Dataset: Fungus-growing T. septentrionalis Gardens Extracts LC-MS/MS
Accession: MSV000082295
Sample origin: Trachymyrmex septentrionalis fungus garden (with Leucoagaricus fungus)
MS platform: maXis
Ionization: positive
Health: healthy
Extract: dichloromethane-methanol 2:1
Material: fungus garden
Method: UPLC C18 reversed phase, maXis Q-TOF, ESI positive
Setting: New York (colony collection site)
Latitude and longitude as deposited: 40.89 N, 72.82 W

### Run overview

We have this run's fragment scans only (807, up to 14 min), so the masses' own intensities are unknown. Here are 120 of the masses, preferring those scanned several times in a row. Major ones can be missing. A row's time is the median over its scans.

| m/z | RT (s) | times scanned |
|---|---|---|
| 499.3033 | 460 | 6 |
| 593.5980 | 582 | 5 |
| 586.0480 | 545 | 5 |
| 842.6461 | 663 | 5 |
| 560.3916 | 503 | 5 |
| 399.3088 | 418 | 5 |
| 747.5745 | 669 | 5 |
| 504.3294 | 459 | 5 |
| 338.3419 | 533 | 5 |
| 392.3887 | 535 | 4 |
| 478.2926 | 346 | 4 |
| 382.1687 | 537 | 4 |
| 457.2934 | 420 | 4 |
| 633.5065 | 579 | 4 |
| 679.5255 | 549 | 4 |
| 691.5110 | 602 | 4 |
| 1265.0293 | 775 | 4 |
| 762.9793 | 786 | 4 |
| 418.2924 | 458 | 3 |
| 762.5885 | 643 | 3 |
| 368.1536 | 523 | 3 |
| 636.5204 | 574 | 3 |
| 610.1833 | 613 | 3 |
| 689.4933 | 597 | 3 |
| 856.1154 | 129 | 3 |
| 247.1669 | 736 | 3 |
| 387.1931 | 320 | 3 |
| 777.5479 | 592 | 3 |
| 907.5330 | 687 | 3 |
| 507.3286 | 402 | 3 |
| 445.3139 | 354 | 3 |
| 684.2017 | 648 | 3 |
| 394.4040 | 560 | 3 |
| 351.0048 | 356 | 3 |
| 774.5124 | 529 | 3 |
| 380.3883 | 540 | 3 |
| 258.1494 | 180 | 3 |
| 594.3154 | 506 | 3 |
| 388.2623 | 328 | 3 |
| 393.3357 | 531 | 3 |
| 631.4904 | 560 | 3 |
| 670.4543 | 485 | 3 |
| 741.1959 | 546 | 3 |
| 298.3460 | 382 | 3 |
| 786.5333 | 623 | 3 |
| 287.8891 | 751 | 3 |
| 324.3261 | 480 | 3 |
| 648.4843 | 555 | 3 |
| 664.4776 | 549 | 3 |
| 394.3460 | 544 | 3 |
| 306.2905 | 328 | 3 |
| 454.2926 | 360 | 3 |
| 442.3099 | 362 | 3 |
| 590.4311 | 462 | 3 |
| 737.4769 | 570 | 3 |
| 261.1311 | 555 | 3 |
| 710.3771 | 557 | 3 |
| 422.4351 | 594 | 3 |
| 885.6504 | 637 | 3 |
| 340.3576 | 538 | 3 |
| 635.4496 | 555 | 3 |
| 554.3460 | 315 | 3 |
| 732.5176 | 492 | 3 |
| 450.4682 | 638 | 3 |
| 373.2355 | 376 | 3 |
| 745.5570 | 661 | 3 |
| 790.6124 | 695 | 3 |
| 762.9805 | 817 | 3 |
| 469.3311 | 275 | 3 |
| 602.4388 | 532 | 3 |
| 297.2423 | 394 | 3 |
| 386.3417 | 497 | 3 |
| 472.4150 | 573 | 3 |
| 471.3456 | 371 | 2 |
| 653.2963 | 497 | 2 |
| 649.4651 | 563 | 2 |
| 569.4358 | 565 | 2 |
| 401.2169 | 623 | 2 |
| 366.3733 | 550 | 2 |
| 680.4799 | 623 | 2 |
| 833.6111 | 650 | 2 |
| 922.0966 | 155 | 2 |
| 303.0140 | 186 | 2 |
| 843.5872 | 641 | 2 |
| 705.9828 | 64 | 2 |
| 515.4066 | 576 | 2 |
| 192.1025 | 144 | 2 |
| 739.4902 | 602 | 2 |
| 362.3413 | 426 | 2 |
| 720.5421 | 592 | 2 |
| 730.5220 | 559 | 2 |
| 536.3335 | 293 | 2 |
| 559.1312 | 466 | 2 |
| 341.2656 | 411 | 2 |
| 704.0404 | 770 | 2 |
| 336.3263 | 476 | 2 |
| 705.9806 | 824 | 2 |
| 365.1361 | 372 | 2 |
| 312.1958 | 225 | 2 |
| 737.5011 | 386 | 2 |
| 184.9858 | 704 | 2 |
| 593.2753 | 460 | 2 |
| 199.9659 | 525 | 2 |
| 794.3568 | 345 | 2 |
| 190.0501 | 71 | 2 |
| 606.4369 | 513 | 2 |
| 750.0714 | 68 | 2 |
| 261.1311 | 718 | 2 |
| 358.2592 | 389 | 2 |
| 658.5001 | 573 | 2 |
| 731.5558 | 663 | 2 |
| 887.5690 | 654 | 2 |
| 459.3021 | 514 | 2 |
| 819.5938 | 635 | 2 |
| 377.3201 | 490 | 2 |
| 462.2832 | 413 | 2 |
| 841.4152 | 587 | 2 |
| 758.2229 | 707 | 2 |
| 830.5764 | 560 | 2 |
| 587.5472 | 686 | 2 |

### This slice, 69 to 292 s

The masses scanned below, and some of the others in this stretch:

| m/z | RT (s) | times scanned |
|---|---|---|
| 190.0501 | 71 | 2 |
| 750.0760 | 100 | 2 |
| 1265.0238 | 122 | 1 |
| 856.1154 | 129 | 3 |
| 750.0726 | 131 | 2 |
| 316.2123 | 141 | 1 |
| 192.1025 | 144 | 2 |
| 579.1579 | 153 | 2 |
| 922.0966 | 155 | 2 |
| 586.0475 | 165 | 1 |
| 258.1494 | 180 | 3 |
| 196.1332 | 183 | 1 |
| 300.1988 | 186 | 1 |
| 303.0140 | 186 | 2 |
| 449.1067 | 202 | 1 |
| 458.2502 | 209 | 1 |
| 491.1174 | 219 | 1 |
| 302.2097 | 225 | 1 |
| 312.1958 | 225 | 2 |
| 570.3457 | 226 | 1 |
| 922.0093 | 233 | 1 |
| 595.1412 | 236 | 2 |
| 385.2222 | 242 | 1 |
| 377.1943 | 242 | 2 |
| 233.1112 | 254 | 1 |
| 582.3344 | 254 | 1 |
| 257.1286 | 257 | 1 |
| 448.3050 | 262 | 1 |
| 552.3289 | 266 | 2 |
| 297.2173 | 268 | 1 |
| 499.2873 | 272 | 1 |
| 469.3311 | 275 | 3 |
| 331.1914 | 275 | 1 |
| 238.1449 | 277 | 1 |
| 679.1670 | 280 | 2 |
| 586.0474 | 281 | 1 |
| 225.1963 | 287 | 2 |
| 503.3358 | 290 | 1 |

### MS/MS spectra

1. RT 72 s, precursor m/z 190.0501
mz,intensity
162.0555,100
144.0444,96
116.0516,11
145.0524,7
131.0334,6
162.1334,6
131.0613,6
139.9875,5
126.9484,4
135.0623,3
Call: Likely Kynurenic acid, O=C(O)c1cc(=O)c2ccccc2[nH]1 (C10H7NO3, [M+H]+).
Structure candidates for C10H7NO3 [M+H]+, most likely first: 0.76 Kynurenic acid, O=C(O)c1cc(=O)c2ccccc2[nH]1; 0.05 8-hydroxy-2-quinolinecarboxylic acid, O=C(O)c1ccc2cccc(O)c2n1; 0.19 something else
Assigned peaks: 162.0555 = C9H8NO2+ (loss of CO); 144.0444 = C9H6NO+ (loss of CH2O2)

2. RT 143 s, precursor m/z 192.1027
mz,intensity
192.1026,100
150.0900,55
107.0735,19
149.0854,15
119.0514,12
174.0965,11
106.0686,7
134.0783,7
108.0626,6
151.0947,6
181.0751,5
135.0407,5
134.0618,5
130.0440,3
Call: Composition C11H14NO2+; not identified further. A better scan would help confirm this.

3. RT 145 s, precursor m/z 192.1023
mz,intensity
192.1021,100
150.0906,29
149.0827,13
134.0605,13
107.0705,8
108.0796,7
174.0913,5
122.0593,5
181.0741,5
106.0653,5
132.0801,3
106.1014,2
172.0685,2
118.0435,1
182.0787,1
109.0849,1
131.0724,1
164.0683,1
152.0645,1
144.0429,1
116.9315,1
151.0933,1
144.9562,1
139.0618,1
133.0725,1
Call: Composition C11H14NO2+; not identified further.
Assigned peaks: 192.1021 = precursor; 174.0913 = C11H12NO+ (loss of H2O); 150.0906 = C9H12NO+ (loss of C2H2O); 149.0827 = C9H11NO+•; 134.0605 = C8H8NO+ (loss of C3H6O); 132.0801 = C9H10N+ (loss of C2H4O2); 122.0593 = C7H8NO+ (loss of C4H6O); 108.0796 = C7H10N+ (loss of C4H4O2); 106.0653 = C7H8N+ (loss of C4H6O2)

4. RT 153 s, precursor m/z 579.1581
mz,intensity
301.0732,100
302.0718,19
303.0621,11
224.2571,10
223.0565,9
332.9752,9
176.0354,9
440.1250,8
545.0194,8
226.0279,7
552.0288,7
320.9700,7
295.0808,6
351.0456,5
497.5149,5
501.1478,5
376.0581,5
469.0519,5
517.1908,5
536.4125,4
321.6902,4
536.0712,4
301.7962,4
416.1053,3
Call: Best ion formula, uncertain: C36H30NaO2P2+. A better scan would help confirm this.

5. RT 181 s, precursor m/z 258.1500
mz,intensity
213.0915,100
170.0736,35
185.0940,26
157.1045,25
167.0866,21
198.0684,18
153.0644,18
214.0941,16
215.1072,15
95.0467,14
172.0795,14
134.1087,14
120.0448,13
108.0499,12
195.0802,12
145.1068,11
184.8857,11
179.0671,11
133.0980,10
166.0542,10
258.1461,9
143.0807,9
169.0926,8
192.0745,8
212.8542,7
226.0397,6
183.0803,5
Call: Best ion formula, uncertain: C16H20NO2+.
Assigned peaks: 258.1461 = precursor; 215.1072 = C14H15O2+ (loss of C2H5N); 213.0915 = C14H13O2+ (loss of C2H7N); 198.0684 = C13H10O2+•; 195.0802 = C14H11O+; 183.0803 = C13H11O+ (loss of C3H9NO); 170.0736 = C12H10O+•; 167.0866 = C13H11+ (loss of C3H9NO2); 134.1087 = C10H14+•; 120.0448 = C7H6NO+

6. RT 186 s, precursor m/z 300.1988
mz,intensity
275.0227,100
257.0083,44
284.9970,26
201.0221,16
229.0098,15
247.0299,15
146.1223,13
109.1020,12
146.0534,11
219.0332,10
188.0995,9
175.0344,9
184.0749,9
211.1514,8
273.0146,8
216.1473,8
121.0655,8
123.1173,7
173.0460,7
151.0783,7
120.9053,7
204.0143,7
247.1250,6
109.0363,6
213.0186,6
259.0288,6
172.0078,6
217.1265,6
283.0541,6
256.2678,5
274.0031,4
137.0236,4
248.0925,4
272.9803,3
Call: Small ions: 123.1173 C9H15+, 121.0655 C8H9O+, 109.1020 C8H13+.

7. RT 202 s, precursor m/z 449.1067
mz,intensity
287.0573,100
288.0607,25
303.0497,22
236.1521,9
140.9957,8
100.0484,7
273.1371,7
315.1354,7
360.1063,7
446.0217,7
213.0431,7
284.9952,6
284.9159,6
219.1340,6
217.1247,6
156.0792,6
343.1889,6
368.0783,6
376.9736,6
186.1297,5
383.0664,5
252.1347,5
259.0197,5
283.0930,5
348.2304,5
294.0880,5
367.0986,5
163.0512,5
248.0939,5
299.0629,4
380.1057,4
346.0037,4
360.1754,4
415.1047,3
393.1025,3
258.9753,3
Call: Composition C21H21O11+; not identified further.
Assigned peaks: 303.0497 = C15H11O7+; 299.0629 = C9H15O11+; 287.0573 = C15H11O6+

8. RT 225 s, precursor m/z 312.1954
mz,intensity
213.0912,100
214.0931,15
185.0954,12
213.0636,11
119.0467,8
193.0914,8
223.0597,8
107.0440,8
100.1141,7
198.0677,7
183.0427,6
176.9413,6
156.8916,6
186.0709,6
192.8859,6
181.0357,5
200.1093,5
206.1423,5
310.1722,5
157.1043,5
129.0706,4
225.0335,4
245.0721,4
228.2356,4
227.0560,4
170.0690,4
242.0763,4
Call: Best ion formula, uncertain: C20H26NO2+.
Assigned peaks: 213.0912 = C14H13O2+ (loss of C6H13N); 185.0954 = C13H13O+; 129.0706 = C10H9+

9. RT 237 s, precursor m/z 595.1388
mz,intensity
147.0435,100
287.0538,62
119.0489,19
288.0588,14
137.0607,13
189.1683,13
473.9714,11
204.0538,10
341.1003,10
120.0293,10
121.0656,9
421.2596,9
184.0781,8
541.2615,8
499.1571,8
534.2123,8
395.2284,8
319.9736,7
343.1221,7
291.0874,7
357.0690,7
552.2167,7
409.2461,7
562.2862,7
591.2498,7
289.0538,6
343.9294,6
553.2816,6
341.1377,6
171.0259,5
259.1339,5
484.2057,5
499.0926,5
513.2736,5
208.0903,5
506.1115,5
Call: Best ion formula, uncertain: C30H27O13+. A better scan would help confirm this.
Assigned peaks: 357.0690 = C11H17O13+; 341.1377 = C20H21O5+; 341.1003 = C19H17O6+; 291.0874 = C15H15O6+; 289.0538 = C11H13O9+; 287.0538 = C15H11O6+; 259.1339 = C16H19O3+; 147.0435 = C9H7O2+; 137.0607 = C8H9O2+; 121.0656 = C8H9O+; 119.0489 = C8H7O+

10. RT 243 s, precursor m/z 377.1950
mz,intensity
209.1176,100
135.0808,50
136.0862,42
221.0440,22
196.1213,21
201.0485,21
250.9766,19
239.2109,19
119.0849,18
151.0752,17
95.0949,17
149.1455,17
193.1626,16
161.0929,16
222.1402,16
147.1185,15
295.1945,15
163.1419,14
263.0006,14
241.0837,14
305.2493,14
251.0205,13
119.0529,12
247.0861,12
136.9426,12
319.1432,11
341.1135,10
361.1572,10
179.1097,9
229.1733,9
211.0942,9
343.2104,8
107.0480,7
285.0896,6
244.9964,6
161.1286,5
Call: Tentatively Bisphenol A bis(2,3-dihydroxypropyl) ether, CC(C)(c1ccc(OCC(O)CO)cc1)c1ccc(OCC(O)CO)cc1 (C21H28O6, [M+H]+). Some main peaks are unassigned, so the spectrum may be mixed.

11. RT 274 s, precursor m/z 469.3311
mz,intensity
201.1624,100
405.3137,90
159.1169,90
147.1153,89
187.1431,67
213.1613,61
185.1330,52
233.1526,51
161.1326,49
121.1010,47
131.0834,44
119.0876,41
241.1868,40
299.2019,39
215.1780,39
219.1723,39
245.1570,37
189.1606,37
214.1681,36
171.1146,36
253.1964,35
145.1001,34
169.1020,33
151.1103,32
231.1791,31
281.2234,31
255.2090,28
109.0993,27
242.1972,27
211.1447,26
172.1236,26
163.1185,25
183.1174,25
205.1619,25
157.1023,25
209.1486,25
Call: Composition C30H45O4+; not identified further.

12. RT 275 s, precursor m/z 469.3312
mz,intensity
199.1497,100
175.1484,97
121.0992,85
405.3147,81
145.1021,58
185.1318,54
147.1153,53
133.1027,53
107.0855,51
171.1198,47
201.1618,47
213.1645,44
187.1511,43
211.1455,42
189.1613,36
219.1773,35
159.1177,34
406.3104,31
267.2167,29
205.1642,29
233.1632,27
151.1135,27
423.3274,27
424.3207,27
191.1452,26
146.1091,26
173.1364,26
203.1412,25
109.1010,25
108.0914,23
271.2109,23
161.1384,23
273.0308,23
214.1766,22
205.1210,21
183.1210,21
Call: Composition C30H45O4+; not identified further. Some main peaks are unassigned, so the spectrum may be mixed.

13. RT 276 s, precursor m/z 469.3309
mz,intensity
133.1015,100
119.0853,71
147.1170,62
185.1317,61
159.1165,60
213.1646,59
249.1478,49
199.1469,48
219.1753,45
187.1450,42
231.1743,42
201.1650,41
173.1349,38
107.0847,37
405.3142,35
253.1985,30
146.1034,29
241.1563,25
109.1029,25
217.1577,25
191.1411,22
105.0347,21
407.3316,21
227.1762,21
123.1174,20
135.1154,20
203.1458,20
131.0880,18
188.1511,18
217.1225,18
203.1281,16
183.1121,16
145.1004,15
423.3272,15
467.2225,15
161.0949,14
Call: Composition C30H45O4+; not identified further.
Assigned peaks: 423.3272 = C29H43O2+ (loss of CH2O2); 407.3316 = C29H43O+ (loss of CH2O3); 405.3142 = C29H41O+ (loss of CH2O2 + H2O); 249.1478 = C15H21O3+; 231.1743 = C16H23O+; 219.1753 = C15H23O+; 217.1577 = C15H21O+; 217.1225 = C14H17O2+; 213.1646 = C16H21+; 203.1281 = C10H19O4+; 201.1650 = C15H21+; 199.1469 = C15H19+; 185.1317 = C14H17+; 159.1165 = C12H15+; 147.1170 = C11H15+; 145.1004 = C11H13+; 133.1015 = C10H13+; 123.1174 = C9H15+; 119.0853 = C9H11+; 107.0847 = C8H11+; 105.0347 = C7H5O+

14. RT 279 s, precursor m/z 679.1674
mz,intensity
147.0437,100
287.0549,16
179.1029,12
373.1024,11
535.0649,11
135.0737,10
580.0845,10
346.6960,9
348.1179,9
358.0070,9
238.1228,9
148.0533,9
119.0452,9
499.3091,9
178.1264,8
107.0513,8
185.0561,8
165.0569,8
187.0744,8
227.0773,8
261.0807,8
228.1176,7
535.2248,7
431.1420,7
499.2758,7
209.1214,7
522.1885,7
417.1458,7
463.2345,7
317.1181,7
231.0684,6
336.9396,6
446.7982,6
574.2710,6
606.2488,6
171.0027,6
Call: Best ion formula, uncertain: C34H31O15+. A better scan would help confirm this.
Assigned peaks: 417.1458 = C29H21O3+; 317.1181 = C21H17O3+; 287.0549 = C15H11O6+; 261.0807 = C7H17O10+; 227.0773 = C7H15O8+; 187.0744 = C12H11O2+; 147.0437 = C9H7O2+

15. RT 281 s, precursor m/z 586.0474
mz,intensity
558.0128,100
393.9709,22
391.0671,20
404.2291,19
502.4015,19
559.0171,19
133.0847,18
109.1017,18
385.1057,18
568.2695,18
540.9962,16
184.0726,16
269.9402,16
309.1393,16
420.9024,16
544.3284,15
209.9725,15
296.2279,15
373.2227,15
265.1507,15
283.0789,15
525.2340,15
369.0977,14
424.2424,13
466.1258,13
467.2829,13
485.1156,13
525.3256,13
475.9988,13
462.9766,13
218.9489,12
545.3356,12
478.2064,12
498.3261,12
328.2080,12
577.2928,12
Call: Ranked ion formulas (unconfirmed): C15H23N3NaO16P2+ 0.22. Small ions: 109.1017 C8H13+.

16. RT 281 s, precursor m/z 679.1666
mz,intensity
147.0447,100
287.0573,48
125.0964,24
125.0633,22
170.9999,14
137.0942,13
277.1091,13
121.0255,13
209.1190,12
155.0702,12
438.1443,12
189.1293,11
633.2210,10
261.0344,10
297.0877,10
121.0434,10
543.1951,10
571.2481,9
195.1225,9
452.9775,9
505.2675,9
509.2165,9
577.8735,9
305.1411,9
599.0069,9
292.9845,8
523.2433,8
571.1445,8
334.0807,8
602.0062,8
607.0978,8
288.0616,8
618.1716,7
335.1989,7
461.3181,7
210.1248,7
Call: Best ion formula, uncertain: C34H31O15+. A better scan would help confirm this.
Assigned peaks: 571.1445 = C28H27O13+; 438.1443 = C28H22O5+•; 305.1411 = C17H21O5+; 287.0573 = C15H11O6+; 277.1091 = C15H17O5+; 209.1190 = C12H17O3+; 155.0702 = C8H11O3+; 147.0447 = C9H7O2+; 125.0964 = C8H13O+

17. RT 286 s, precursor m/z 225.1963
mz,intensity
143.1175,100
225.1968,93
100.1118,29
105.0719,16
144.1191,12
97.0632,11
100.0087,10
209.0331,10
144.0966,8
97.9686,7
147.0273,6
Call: Tentatively Dicyclohexylurea, O=C(NC1CCCCC1)NC1CCCCC1 (C13H24N2O, [M+H]+). A better scan would help confirm this.
Structure candidates, most likely first: 0.64 Dicyclohexylurea, O=C(NC1CCCCC1)NC1CCCCC1 as [M+H]+; 0.03 1-cyclohexyl-3-(6-hydroxyhexyl)urea, O=C(NCCCCCCO)NC1CCCCC1 as [M+H-H2O]+; 0.33 something else
Assigned peaks: 225.1968 = precursor; 143.1175 = C7H15N2O+ (loss of C6H10); 100.1118 = C6H14N+

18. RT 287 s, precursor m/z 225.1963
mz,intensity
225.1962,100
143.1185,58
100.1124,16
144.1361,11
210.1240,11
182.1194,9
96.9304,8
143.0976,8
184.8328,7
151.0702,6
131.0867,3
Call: Tentatively Dicyclohexylurea, O=C(NC1CCCCC1)NC1CCCCC1 (C13H24N2O, [M+H]+).
Structure candidates, most likely first: 0.69 Dicyclohexylurea, O=C(NC1CCCCC1)NC1CCCCC1 as [M+H]+; 0.04 1-cyclohexyl-3-(6-hydroxyhexyl)urea, O=C(NCCCCCCO)NC1CCCCC1 as [M+H-H2O]+; 0.27 something else
Assigned peaks: 225.1962 = precursor; 143.1185 = C7H15N2O+ (loss of C6H10); 100.1124 = C6H14N+

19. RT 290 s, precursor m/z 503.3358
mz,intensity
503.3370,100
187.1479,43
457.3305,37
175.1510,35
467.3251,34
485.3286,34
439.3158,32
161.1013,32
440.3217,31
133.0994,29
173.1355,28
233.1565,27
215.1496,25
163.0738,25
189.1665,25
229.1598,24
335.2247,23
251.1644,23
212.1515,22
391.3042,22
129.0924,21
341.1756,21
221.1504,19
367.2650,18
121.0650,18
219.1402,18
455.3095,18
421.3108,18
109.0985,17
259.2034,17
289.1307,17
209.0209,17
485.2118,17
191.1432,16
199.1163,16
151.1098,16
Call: Best ion formula, uncertain: C30H47O6+. A better scan would help confirm this. Some main peaks are unassigned, so the spectrum may be mixed.

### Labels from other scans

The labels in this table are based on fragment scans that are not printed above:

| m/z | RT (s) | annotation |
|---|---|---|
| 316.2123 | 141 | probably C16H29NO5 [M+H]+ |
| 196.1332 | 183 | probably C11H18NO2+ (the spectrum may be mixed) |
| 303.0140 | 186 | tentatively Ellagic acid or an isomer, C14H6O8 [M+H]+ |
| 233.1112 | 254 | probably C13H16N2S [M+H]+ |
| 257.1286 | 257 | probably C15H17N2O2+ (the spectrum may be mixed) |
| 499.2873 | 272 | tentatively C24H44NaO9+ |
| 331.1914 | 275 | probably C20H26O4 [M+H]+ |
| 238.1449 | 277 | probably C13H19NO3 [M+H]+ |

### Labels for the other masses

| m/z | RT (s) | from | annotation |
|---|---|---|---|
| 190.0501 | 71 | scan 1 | likely Kynurenic acid, C10H7NO3 [M+H]+ |
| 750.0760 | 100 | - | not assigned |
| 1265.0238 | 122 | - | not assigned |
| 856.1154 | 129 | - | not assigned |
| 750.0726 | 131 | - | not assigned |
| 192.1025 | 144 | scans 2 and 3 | probably C11H14NO2+ |
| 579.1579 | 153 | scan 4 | tentatively C36H30NaO2P2+ |
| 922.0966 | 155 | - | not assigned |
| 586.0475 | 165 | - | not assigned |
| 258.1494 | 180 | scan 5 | tentatively C16H20NO2+ |
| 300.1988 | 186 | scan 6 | not assigned |
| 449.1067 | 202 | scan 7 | C21H21O11+ |
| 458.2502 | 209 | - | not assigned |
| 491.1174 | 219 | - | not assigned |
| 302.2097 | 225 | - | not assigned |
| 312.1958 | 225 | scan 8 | tentatively C20H26NO2+ |
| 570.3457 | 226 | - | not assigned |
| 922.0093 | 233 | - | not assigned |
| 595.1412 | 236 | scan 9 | tentatively C30H27O13+ |
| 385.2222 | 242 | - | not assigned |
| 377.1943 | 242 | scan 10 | tentatively Bisphenol A bis(2,3-dihydroxypropyl) ether, C21H28O6 [M+H]+ (the spectrum may be mixed), usually a lab contaminant |
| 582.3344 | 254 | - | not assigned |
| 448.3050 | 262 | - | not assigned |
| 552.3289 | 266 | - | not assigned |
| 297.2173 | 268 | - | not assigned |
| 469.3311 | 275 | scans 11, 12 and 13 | probably C30H45O4+ |
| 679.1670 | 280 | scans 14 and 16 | tentatively C34H31O15+ |
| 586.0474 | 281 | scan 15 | not assigned |
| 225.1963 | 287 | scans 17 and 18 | tentatively Dicyclohexylurea, C13H24N2O [M+H]+, usually a lab contaminant |
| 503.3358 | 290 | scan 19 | tentatively C30H47O6+ (the spectrum may be mixed) |